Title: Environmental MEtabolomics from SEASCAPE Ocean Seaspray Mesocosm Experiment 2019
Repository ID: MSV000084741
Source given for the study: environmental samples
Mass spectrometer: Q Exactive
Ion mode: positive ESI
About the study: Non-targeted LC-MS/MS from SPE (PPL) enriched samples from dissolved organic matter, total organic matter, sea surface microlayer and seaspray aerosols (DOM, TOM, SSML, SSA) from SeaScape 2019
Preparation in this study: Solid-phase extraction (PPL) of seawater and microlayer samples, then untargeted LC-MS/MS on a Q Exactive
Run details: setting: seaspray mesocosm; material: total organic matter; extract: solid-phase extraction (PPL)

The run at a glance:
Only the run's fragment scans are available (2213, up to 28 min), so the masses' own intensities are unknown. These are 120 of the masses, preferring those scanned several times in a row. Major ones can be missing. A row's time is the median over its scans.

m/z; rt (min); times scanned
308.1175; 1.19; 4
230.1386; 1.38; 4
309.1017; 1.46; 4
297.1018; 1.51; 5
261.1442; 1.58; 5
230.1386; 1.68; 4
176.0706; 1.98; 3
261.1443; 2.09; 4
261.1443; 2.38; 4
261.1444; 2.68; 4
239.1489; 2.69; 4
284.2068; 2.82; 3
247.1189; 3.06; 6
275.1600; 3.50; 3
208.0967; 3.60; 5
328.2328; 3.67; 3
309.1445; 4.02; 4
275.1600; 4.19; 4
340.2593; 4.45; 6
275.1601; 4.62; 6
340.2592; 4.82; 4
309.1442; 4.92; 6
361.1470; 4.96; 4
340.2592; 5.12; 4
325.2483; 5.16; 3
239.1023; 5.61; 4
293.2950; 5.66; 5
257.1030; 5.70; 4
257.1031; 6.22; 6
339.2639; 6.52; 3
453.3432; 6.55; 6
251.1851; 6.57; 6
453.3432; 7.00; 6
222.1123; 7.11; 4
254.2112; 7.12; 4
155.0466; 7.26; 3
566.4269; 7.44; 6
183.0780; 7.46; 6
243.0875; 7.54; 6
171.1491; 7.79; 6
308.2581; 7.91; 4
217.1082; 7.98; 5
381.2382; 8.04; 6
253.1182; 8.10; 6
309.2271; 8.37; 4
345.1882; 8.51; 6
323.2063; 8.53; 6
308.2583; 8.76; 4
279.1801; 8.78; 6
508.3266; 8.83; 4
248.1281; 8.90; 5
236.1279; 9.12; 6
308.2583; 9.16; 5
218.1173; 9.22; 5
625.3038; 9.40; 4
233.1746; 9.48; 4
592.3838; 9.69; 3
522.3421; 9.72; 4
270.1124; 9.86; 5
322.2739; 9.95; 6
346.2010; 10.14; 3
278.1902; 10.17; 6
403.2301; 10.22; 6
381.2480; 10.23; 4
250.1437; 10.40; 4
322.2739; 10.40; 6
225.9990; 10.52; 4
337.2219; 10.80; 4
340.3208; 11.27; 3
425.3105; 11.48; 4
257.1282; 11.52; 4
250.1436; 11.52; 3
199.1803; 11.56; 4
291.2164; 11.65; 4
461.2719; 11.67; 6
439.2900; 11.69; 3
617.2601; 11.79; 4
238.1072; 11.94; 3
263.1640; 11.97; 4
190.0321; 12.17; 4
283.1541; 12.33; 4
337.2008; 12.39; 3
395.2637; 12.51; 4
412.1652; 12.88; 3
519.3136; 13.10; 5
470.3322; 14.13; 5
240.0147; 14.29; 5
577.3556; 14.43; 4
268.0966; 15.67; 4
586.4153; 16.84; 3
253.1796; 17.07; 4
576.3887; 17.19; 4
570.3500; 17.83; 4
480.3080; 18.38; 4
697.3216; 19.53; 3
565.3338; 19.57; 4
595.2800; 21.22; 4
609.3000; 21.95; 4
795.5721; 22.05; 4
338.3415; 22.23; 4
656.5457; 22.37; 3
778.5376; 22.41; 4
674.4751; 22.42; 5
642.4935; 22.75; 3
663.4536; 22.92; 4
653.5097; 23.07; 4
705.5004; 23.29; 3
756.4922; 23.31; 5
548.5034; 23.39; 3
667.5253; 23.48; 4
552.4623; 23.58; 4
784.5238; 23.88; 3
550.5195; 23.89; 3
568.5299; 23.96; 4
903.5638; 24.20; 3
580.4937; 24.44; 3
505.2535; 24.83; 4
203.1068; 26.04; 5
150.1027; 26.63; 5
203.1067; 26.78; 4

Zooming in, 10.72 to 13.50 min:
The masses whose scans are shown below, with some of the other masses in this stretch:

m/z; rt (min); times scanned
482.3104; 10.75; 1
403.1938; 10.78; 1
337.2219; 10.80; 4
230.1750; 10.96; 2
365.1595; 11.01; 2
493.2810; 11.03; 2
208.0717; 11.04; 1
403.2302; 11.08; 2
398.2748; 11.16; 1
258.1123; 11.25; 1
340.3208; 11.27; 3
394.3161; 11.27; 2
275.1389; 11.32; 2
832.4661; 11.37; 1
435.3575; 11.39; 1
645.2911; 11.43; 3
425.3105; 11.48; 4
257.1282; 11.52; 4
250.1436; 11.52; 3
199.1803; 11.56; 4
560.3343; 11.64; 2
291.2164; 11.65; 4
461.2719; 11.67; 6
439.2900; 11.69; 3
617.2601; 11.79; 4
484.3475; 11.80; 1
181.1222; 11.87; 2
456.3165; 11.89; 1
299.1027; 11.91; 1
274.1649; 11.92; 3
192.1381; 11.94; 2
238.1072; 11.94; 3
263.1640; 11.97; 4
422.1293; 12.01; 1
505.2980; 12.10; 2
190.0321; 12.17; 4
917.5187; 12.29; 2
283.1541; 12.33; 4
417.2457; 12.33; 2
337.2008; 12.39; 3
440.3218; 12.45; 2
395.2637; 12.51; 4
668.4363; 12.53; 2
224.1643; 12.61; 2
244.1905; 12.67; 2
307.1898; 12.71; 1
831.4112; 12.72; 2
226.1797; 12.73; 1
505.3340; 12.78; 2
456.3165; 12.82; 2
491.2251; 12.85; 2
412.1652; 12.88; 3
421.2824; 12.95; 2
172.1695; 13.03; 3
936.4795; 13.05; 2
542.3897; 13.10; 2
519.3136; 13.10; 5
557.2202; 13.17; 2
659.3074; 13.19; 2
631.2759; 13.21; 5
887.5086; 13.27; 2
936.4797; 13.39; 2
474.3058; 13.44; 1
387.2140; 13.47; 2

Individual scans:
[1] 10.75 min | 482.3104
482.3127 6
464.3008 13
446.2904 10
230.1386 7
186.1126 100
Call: Ion formula C26H44NO7+; adduct and structure open. Confidence 0.99.
Assigned peaks:
  m/z 186.1126 C9H16NO3+
  m/z 230.1386 C11H20NO4+
  m/z 446.2904 C26H40NO5+ (loss of 2 H2O)
  m/z 464.3008 C26H42NO6+ (loss of H2O)
  m/z 482.3127 C26H44NO7+ precursor

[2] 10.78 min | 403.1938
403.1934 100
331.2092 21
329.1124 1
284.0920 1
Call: Ion C17H32NaO9+, likely [M+Na]+ of C17H32O9; structure open. Confidence 0.81. Class: Carboxylic acids and derivatives. This ion alone may not settle the call.
Assigned peaks:
  m/z 331.2092 C15H32NaO6+ (loss of C2O3)
  m/z 403.1934 C17H32NaO9+ precursor

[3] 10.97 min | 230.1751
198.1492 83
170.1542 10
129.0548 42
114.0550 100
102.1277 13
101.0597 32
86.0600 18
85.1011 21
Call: Ion C12H24NO3+, likely [M+H]+ of C12H23NO3; structure open. Confidence 0.99. Class: Fatty Acyls.
Assigned peaks:
  m/z 85.1011 C6H13+ (loss of C6H11NO3)
  m/z 86.0600 C4H8NO+ (loss of C8H16O2)
  m/z 101.0597 C5H9O2+ (loss of C7H15NO)
  m/z 102.1277 C6H16N+ (loss of C6H8O3)
  m/z 114.0550 C5H8NO2+ (loss of C7H16O)
  m/z 129.0548 C6H9O3+ (loss of C6H15N)
  m/z 170.1542 C10H20NO+ (loss of C2H4O2)
  m/z 198.1492 C11H20NO2+ (loss of CH4O)

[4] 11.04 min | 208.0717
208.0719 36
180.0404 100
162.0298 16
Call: Ion C9H10N3O3+, likely [M+H]+ of C9H9N3O3; structure open. Confidence 0.98.
Assigned peaks:
  m/z 162.0298 C7H4N3O2+ (loss of C2H6O)
  m/z 180.0404 C7H6N3O3+ (loss of C2H4)
  m/z 208.0719 C9H10N3O3+ precursor

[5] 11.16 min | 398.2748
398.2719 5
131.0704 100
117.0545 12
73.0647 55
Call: Ion C18H40NO8+, likely [M+NH4]+ of C18H36O8; structure open. Confidence 0.76.
Assigned peaks:
  m/z 73.0647 C4H9O+
  m/z 117.0545 C5H9O3+
  m/z 131.0704 C6H11O3+
  m/z 398.2719 C18H40NO8+ precursor

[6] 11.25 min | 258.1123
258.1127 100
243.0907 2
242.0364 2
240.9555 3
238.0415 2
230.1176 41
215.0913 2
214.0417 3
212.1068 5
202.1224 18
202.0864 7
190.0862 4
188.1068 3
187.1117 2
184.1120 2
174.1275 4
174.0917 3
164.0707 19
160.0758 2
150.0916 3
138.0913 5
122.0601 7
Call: Ion formula C15H16NO3+; adduct and structure open. Confidence 0.99.
Assigned peaks:
  m/z 122.0601 C7H8NO+ (loss of C8H8O2)
  m/z 138.0913 C8H12NO+ (loss of C7H4O2)
  m/z 150.0916 C9H12NO+ (loss of C6H4O2)
  m/z 160.0758 C10H10NO+ (loss of C5H6O2)
  m/z 164.0707 C9H10NO2+ (loss of C6H6O)
  m/z 174.0917 C11H12NO+ (loss of C4H4O2)
  m/z 174.1275 C12H16N+ (loss of C3O3)
  m/z 184.1120 C13H14N+ (loss of C2H2O3)
  m/z 187.1117 C13H15O+ (loss of C2HNO2)
  m/z 188.1068 C12H14NO+ (loss of C3H2O2)
  m/z 190.0862 C11H12NO2+ (loss of C4H4O)
  m/z 202.0864 C12H12NO2+ (loss of C3H4O)
  m/z 202.1224 C13H16NO+ (loss of C2O2)
  m/z 212.1068 C14H14NO+ (loss of CH2O2)
  m/z 230.1176 C14H16NO2+ (loss of CO)
  m/z 258.1127 C15H16NO3+ precursor

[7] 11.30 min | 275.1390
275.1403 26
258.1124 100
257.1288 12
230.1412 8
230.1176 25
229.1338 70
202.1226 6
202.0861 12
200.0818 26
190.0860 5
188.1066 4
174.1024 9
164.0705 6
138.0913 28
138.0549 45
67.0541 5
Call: Ion formula C15H19N2O3+; adduct and structure open. Confidence 0.98.
Assigned peaks:
  m/z 67.0541 C5H7+
  m/z 138.0549 C7H8NO2+ (loss of C8H11NO)
  m/z 138.0913 C8H12NO+ (loss of C7H7NO2)
  m/z 164.0705 C9H10NO2+ (loss of C6H9NO)
  m/z 188.1066 C12H14NO+ (loss of C3H5NO2)
  m/z 190.0860 C11H12NO2+ (loss of C4H7NO)
  m/z 202.0861 C12H12NO2+ (loss of C3H7NO)
  m/z 202.1226 C13H16NO+ (loss of C2H3NO2)
  m/z 229.1338 C14H17N2O+ (loss of CH2O2)
  m/z 230.1176 C14H16NO2+ (loss of CH3NO)
  m/z 257.1288 C15H17N2O2+ (loss of H2O)
  m/z 258.1124 C15H16NO3+ (loss of NH3)
  m/z 275.1403 C15H19N2O3+ precursor

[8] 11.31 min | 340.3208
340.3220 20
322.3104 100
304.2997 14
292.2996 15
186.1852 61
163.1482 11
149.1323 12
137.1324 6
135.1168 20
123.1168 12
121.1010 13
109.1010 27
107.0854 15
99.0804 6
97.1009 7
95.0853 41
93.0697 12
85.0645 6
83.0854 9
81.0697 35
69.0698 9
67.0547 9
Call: Tentative composition C21H42NO2+. Confidence 0.79.
Assigned peaks:
  m/z 67.0547 C5H7+
  m/z 69.0698 C5H9+
  m/z 81.0697 C6H9+
  m/z 83.0854 C6H11+
  m/z 85.0645 C5H9O+
  m/z 93.0697 C7H9+
  m/z 95.0853 C7H11+
  m/z 97.1009 C7H13+
  m/z 99.0804 C6H11O+
  m/z 107.0854 C8H11+
  m/z 109.1010 C8H13+
  m/z 121.1010 C9H13+
  m/z 123.1168 C9H15+
  m/z 135.1168 C10H15+
  m/z 137.1324 C10H17+
  m/z 149.1323 C11H17+
  m/z 163.1482 C12H19+
  m/z 186.1852 C11H24NO+ (loss of C10H18O)
  m/z 292.2996 C20H38N+ (loss of CH4O2)
  m/z 304.2997 C21H38N+ (loss of 2 H2O)
  m/z 322.3104 C21H40NO+ (loss of H2O)
  m/z 340.3220 C21H42NO2+ precursor

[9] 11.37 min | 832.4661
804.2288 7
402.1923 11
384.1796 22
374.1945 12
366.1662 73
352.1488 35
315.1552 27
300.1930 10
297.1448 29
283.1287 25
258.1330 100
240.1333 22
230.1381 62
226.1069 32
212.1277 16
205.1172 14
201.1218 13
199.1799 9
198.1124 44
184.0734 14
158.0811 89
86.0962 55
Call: By mass alone: 158.0811 C7H12NO3+, 86.0962 C5H12N+. No formula scored well. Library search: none.

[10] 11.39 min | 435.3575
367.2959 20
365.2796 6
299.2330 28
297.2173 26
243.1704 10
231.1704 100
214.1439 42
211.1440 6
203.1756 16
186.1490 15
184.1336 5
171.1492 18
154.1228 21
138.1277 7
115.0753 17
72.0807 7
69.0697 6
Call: Tentative composition C26H47N2O3+. Confidence 0.61.
Assigned peaks:
  m/z 69.0697 C5H9+
  m/z 72.0807 C4H10N+
  m/z 115.0753 C6H11O2+
  m/z 138.1277 C9H16N+
  m/z 154.1228 C9H16NO+
  m/z 171.1492 C9H19N2O+
  m/z 184.1336 C10H18NO2+
  m/z 186.1490 C10H20NO2+
  m/z 203.1756 C10H23N2O2+
  m/z 211.1440 C11H19N2O2+
  m/z 214.1439 C11H20NO3+
  m/z 231.1704 C11H23N2O3+
  m/z 243.1704 C12H23N2O3+ (loss of C14H24)
  m/z 297.2173 C16H29N2O3+ (loss of C10H18)
  m/z 299.2330 C16H31N2O3+ (loss of C10H16)
  m/z 365.2796 C21H37N2O3+ (loss of C5H10)
  m/z 367.2959 C21H39N2O3+ (loss of C5H8)

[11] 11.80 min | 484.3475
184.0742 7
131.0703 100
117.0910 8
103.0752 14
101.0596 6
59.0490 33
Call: Ion C23H50NO9+, likely [M+NH4]+ of C23H46O9; structure open. Confidence 0.92.
Assigned peaks:
  m/z 59.0490 C3H7O+
  m/z 101.0596 C5H9O2+
  m/z 103.0752 C5H11O2+
  m/z 117.0910 C6H13O2+
  m/z 131.0703 C6H11O3+

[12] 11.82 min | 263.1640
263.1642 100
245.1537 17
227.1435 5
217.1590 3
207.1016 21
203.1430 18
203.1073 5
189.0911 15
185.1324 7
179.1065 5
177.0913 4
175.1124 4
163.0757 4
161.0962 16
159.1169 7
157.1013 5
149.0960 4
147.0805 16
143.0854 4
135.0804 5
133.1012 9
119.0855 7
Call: Ion formula C16H23O3+; adduct and structure open. Confidence 1.00.
Assigned peaks:
  m/z 119.0855 C9H11+ (loss of C7H12O3)
  m/z 133.1012 C10H13+ (loss of C6H10O3)
  m/z 135.0804 C9H11O+ (loss of C7H12O2)
  m/z 143.0854 C11H11+ (loss of C5H12O3)
  m/z 147.0805 C10H11O+ (loss of C6H12O2)
  m/z 149.0960 C10H13O+ (loss of C6H10O2)
  m/z 157.1013 C12H13+ (loss of C4H10O3)
  m/z 159.1169 C12H15+ (loss of C4H8O3)
  m/z 161.0962 C11H13O+ (loss of C5H10O2)
  m/z 163.0757 C10H11O2+ (loss of C6H12O)
  m/z 175.1124 C12H15O+ (loss of C4H8O2)
  m/z 177.0913 C11H13O2+ (loss of C5H10O)
  m/z 179.1065 C11H15O2+ (loss of C5H8O)
  m/z 185.1324 C14H17+ (loss of C2H6O3)
  m/z 189.0911 C12H13O2+ (loss of C4H10O)
  m/z 203.1073 C13H15O2+ (loss of C3H8O)
  m/z 203.1430 C14H19O+ (loss of C2H4O2)
  m/z 207.1016 C12H15O3+ (loss of C4H8)
  m/z 217.1590 C15H21O+ (loss of CH2O2)
  m/z 227.1435 C16H19O+ (loss of 2 H2O)
  m/z 245.1537 C16H21O2+ (loss of H2O)
  m/z 263.1642 C16H23O3+ precursor

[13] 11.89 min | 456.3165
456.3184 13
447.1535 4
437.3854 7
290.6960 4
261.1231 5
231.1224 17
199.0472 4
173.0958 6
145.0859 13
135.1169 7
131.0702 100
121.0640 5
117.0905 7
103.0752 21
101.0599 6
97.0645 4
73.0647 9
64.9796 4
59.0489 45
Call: Ion C21H46NO9+, likely [M+NH4]+ of C21H42O9; structure open. This scan alone may not settle the call. Confidence 0.92.
Candidates for C21H42O9 [M+NH4]+, with the chance of each:
  0.14 CC(O)COC(C)COC(C)COC(C)COC(C)COC(C)COC(C)C(=O)O (in silico)
  0.04 CC(O)COC(C)COC(C)COC(C)COC(C)COC(C)COCCC(=O)O
  0.82 none of these
Assigned peaks:
  m/z 59.0489 C3H7O+
  m/z 73.0647 C4H9O+
  m/z 97.0645 C6H9O+
  m/z 101.0599 C5H9O2+
  m/z 103.0752 C5H11O2+
  m/z 117.0905 C6H13O2+
  m/z 121.0640 C8H9O+
  m/z 131.0702 C6H11O3+
  m/z 135.1169 C10H15+
  m/z 145.0859 C7H13O3+
  m/z 173.0958 C12H13O+
  m/z 231.1224 C11H19O5+
  m/z 456.3184 C21H46NO9+ precursor

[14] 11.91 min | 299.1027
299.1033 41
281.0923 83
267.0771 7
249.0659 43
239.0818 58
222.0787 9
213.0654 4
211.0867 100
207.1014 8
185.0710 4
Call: Ion C16H15N2O4+, likely [M+H]+ of C16H14N2O4; structure open. Confidence 0.97. Class: Harmala alkaloids.
Candidates for C16H14N2O4 [M+H]+, with the chance of each:
  0.15 COC(=O)C(O)CC(=O)c1nccc2c1[nH]c1ccccc12 (in silico)
  0.85 none of these
Assigned peaks:
  m/z 185.0710 C11H9N2O+ (loss of C5H6O3)
  m/z 211.0867 C13H11N2O+ (loss of C3H4O3)
  m/z 213.0654 C12H9N2O2+ (loss of C4H6O2)
  m/z 239.0818 C14H11N2O2+ (loss of C2H4O2)
  m/z 249.0659 C15H9N2O2+
  m/z 267.0771 C15H11N2O3+ (loss of CH4O)
  m/z 281.0923 C16H13N2O3+ (loss of H2O)
  m/z 299.1033 C16H15N2O4+ precursor

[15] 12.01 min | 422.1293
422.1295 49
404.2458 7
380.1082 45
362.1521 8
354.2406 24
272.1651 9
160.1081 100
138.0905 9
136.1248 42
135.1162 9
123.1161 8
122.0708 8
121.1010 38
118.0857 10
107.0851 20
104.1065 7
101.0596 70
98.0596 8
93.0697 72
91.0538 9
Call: By mass alone: 160.1081 C6H14N3O2+, 122.0708 C6H8N3+, 121.1010 C9H13+, 107.0851 C8H11+, 104.1065 C5H14NO+, 101.0596 C5H9O2+, 98.0596 C5H8NO+, 93.0697 C7H9+, 91.0538 C7H7+. Ranked ion formulas (unconfirmed): C20H25ClN3O3S+ 0.48. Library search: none.

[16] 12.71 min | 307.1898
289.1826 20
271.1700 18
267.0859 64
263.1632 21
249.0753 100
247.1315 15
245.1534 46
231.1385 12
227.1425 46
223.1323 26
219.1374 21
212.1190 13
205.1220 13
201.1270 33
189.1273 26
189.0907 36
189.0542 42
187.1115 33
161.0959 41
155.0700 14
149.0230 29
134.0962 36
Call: Ion formula C18H27O4+; adduct and structure open. Confidence 0.99.
Candidates for C18H26O4 [M+H]+, with the chance of each:
  0.11 CC(C)=CCc1ccc(O)c2c1C(O)CCC(C(C)O)OC2
  0.89 none of these
Assigned peaks:
  m/z 149.0230 C8H5O3+ (loss of C10H22O)
  m/z 155.0700 C8H11O3+ (loss of C10H16O)
  m/z 161.0959 C11H13O+ (loss of C7H14O3)
  m/z 187.1115 C13H15O+ (loss of C5H12O3)
  m/z 189.0907 C12H13O2+ (loss of C6H14O2)
  m/z 189.1273 C13H17O+ (loss of C5H10O3)
  m/z 201.1270 C14H17O+ (loss of C4H10O3)
  m/z 205.1220 C13H17O2+ (loss of C5H10O2)
  m/z 212.1190 C15H16O+•
  m/z 219.1374 C14H19O2+ (loss of C4H8O2)
  m/z 223.1323 C13H19O3+ (loss of C5H8O)
  m/z 227.1425 C16H19O+
  m/z 231.1385 C15H19O2+ (loss of C3H8O2)
  m/z 245.1534 C16H21O2+ (loss of C2H6O2)
  m/z 263.1632 C16H23O3+ (loss of C2H4O)
  m/z 271.1700 C18H23O2+ (loss of 2 H2O)

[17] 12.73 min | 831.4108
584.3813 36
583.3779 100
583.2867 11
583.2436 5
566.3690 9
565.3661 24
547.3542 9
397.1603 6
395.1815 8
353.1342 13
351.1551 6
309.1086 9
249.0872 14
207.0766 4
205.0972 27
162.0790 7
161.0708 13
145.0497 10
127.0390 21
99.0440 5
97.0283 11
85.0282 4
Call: By mass alone: 145.0497 C6H9O4+, 127.0390 C6H7O3+, 97.0283 C5H5O2+. No formula scored well. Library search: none.

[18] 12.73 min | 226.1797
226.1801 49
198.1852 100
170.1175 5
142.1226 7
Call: Tentatively 5-(dibutylamino)-5-oxopentanoic acid, CCCCN(CCCC)C(=O)CCCC(=O)O or a related isomer (C13H25NO3, [M+H-H2O]+). Confidence 0.52. Class: Fatty Acyls.
Candidates for C13H25NO3 [M+H-H2O]+, with the chance of each:
  0.36 5-(dibutylamino)-5-oxopentanoic acid, CCCCN(CCCC)C(=O)CCCC(=O)O
  0.06 5-[bis(2-methylpropyl)amino]-5-oxopentanoic acid, CC(C)CN(CC(C)C)C(=O)CCCC(=O)O
  0.58 none of these
Assigned peaks:
  m/z 142.1226 C8H16NO+ (loss of C5H8O)
  m/z 170.1175 C9H16NO2+ (loss of C4H8)
  m/z 198.1852 C12H24NO+ (loss of CO)
  m/z 226.1801 C13H24NO2+ precursor

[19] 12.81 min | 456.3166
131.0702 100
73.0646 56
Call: Ion C21H46NO9+, likely [M+NH4]+ of C21H42O9; structure open. Confidence 0.88.
Assigned peaks:
  m/z 73.0646 C4H9O+
  m/z 131.0702 C6H11O3+

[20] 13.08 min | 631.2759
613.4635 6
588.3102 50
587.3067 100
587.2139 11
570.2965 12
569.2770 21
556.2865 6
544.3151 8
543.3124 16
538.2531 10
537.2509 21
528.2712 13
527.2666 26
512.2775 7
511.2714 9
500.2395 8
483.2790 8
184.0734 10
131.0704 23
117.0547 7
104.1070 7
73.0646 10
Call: By mass alone: 131.0704 C6H11O3+, 117.0547 C5H9O3+, 104.1070 C5H14NO+, 73.0646 C4H9O+. No formula scored well. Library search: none.

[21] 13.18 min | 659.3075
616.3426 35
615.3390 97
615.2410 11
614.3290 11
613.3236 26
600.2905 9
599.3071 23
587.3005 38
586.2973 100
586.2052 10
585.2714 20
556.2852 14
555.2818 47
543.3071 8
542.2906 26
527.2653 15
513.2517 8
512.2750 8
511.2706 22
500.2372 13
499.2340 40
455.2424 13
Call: Ion formula C36H43N4O8+; adduct and structure open. This scan alone may not settle the call.

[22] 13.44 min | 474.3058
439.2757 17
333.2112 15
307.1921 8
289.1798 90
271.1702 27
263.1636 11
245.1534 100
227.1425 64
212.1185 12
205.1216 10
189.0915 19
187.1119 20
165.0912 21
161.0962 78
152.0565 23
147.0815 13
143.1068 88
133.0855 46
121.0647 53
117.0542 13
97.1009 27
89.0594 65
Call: By mass alone: 165.0912 C10H13O2+, 143.1068 C8H15O2+, 133.0855 C6H13O3+, 121.0647 C8H9O+, 117.0542 C5H9O3+, 97.1009 C7H13+, 89.0594 C4H9O2+. No formula scored well. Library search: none.

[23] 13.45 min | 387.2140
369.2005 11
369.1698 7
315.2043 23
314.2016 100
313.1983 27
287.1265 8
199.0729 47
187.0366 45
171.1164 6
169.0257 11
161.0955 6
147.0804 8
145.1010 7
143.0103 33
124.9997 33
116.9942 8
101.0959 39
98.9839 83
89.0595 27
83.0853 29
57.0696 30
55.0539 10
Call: Ion C16H36O8P+, likely [M+H]+ of C16H35O8P; structure open. Confidence 0.97. Class: Organic phosphoric acids and derivatives.
Candidates for C16H35O8P [M+H]+, with the chance of each:
  0.14 bis[2-(2-butoxyethoxy)ethyl] hydrogen phosphate, CCCCOCCOCCOP(=O)(O)OCCOCCOCCCC
  0.07 CCCCOCCOP(=O)(OCCOCCO)OCCOCCCC (in silico)
  0.79 none of these
Assigned peaks:
  m/z 55.0539 C4H7+
  m/z 57.0696 C4H9+
  m/z 83.0853 C6H11+
  m/z 89.0595 C4H9O2+
  m/z 98.9839 H4O4P+
  m/z 101.0959 C6H13O+
  m/z 124.9997 C2H6O4P+
  m/z 143.0103 C2H8O5P+
  m/z 145.1010 C11H13+
  m/z 147.0804 C10H11O+
  m/z 161.0955 C11H13O+
  m/z 169.0257 C4H10O5P+
  m/z 171.1164 C13H15+
  m/z 187.0366 C4H12O6P+
  m/z 199.0729 C6H16O5P+ (loss of C10H20O3)

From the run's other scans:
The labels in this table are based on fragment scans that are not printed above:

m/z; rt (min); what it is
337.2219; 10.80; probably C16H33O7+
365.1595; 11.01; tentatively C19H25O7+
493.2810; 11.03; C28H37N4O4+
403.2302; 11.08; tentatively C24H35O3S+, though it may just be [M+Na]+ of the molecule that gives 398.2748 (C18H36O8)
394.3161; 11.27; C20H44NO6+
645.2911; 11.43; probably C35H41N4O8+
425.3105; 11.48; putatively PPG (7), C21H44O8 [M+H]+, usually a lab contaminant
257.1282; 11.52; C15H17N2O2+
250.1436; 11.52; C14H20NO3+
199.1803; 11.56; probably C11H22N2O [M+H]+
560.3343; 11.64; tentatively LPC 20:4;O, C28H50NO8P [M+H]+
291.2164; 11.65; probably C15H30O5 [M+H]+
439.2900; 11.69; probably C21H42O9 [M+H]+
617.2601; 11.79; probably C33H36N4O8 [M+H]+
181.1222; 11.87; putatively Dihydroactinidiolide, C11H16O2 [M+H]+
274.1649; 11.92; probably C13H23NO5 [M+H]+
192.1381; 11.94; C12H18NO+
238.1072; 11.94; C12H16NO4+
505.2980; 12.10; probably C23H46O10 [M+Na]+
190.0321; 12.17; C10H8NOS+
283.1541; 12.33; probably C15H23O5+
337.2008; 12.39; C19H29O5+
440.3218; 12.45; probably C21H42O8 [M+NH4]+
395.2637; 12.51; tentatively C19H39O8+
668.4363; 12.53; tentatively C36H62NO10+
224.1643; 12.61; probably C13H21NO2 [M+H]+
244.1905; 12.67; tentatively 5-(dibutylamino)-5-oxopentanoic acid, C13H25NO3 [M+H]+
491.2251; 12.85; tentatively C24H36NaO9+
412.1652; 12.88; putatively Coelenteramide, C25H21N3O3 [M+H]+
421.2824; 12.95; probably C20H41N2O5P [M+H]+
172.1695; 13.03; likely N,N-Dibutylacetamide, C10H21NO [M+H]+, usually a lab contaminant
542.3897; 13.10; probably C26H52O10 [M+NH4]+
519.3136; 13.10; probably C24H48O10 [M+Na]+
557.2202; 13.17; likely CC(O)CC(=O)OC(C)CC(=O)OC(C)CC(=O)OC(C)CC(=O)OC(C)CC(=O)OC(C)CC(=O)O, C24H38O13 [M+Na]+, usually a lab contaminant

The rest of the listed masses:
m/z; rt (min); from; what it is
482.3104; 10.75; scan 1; C26H44NO7+
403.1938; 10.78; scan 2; probably C17H32O9 [M+Na]+
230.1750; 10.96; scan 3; probably C12H23NO3 [M+H]+
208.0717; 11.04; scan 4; probably C9H9N3O3 [M+H]+
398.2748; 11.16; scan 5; probably C18H36O8 [M+NH4]+
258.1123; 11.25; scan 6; C15H16NO3+
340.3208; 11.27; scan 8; tentatively C21H42NO2+
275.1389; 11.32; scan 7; C15H19N2O3+
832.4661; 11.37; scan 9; unknown
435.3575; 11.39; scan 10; tentatively C26H47N2O3+
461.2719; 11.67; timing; probably [M+Na]+ of the molecule that gives 439.2900 (C21H42O9)
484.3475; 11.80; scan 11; probably C23H46O9 [M+NH4]+
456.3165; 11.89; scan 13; probably C21H42O9 [M+NH4]+
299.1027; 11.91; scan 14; probably C16H14N2O4 [M+H]+
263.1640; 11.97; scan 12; C16H23O3+
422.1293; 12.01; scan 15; unknown
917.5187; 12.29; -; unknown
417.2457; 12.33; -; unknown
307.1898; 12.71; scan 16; C18H27O4+
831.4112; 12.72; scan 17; unknown
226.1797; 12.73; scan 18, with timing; probably [M+H-H2O]+ of the molecule that gives 244.1905 (tentatively 5-(dibutylamino)-5-oxopentanoic acid)
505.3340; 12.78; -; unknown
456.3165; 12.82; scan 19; probably C21H42O9 [M+NH4]+
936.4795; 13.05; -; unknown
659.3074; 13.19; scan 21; probably C36H43N4O8+
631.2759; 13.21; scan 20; unknown
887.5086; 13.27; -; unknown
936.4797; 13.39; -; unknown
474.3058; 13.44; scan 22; unknown
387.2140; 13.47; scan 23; probably C16H35O8P [M+H]+

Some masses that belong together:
- At 11.69 min, 2 masses probably come from one molecule, C21H42O9: 439.2900 [M+H]+ and 461.2719 [M+Na]+.
- At 12.67 min, 2 masses probably come from one molecule, tentatively 5-(dibutylamino)-5-oxopentanoic acid (C13H25NO3): 244.1905 [M+H]+ and 226.1797 [M+H-H2O]+.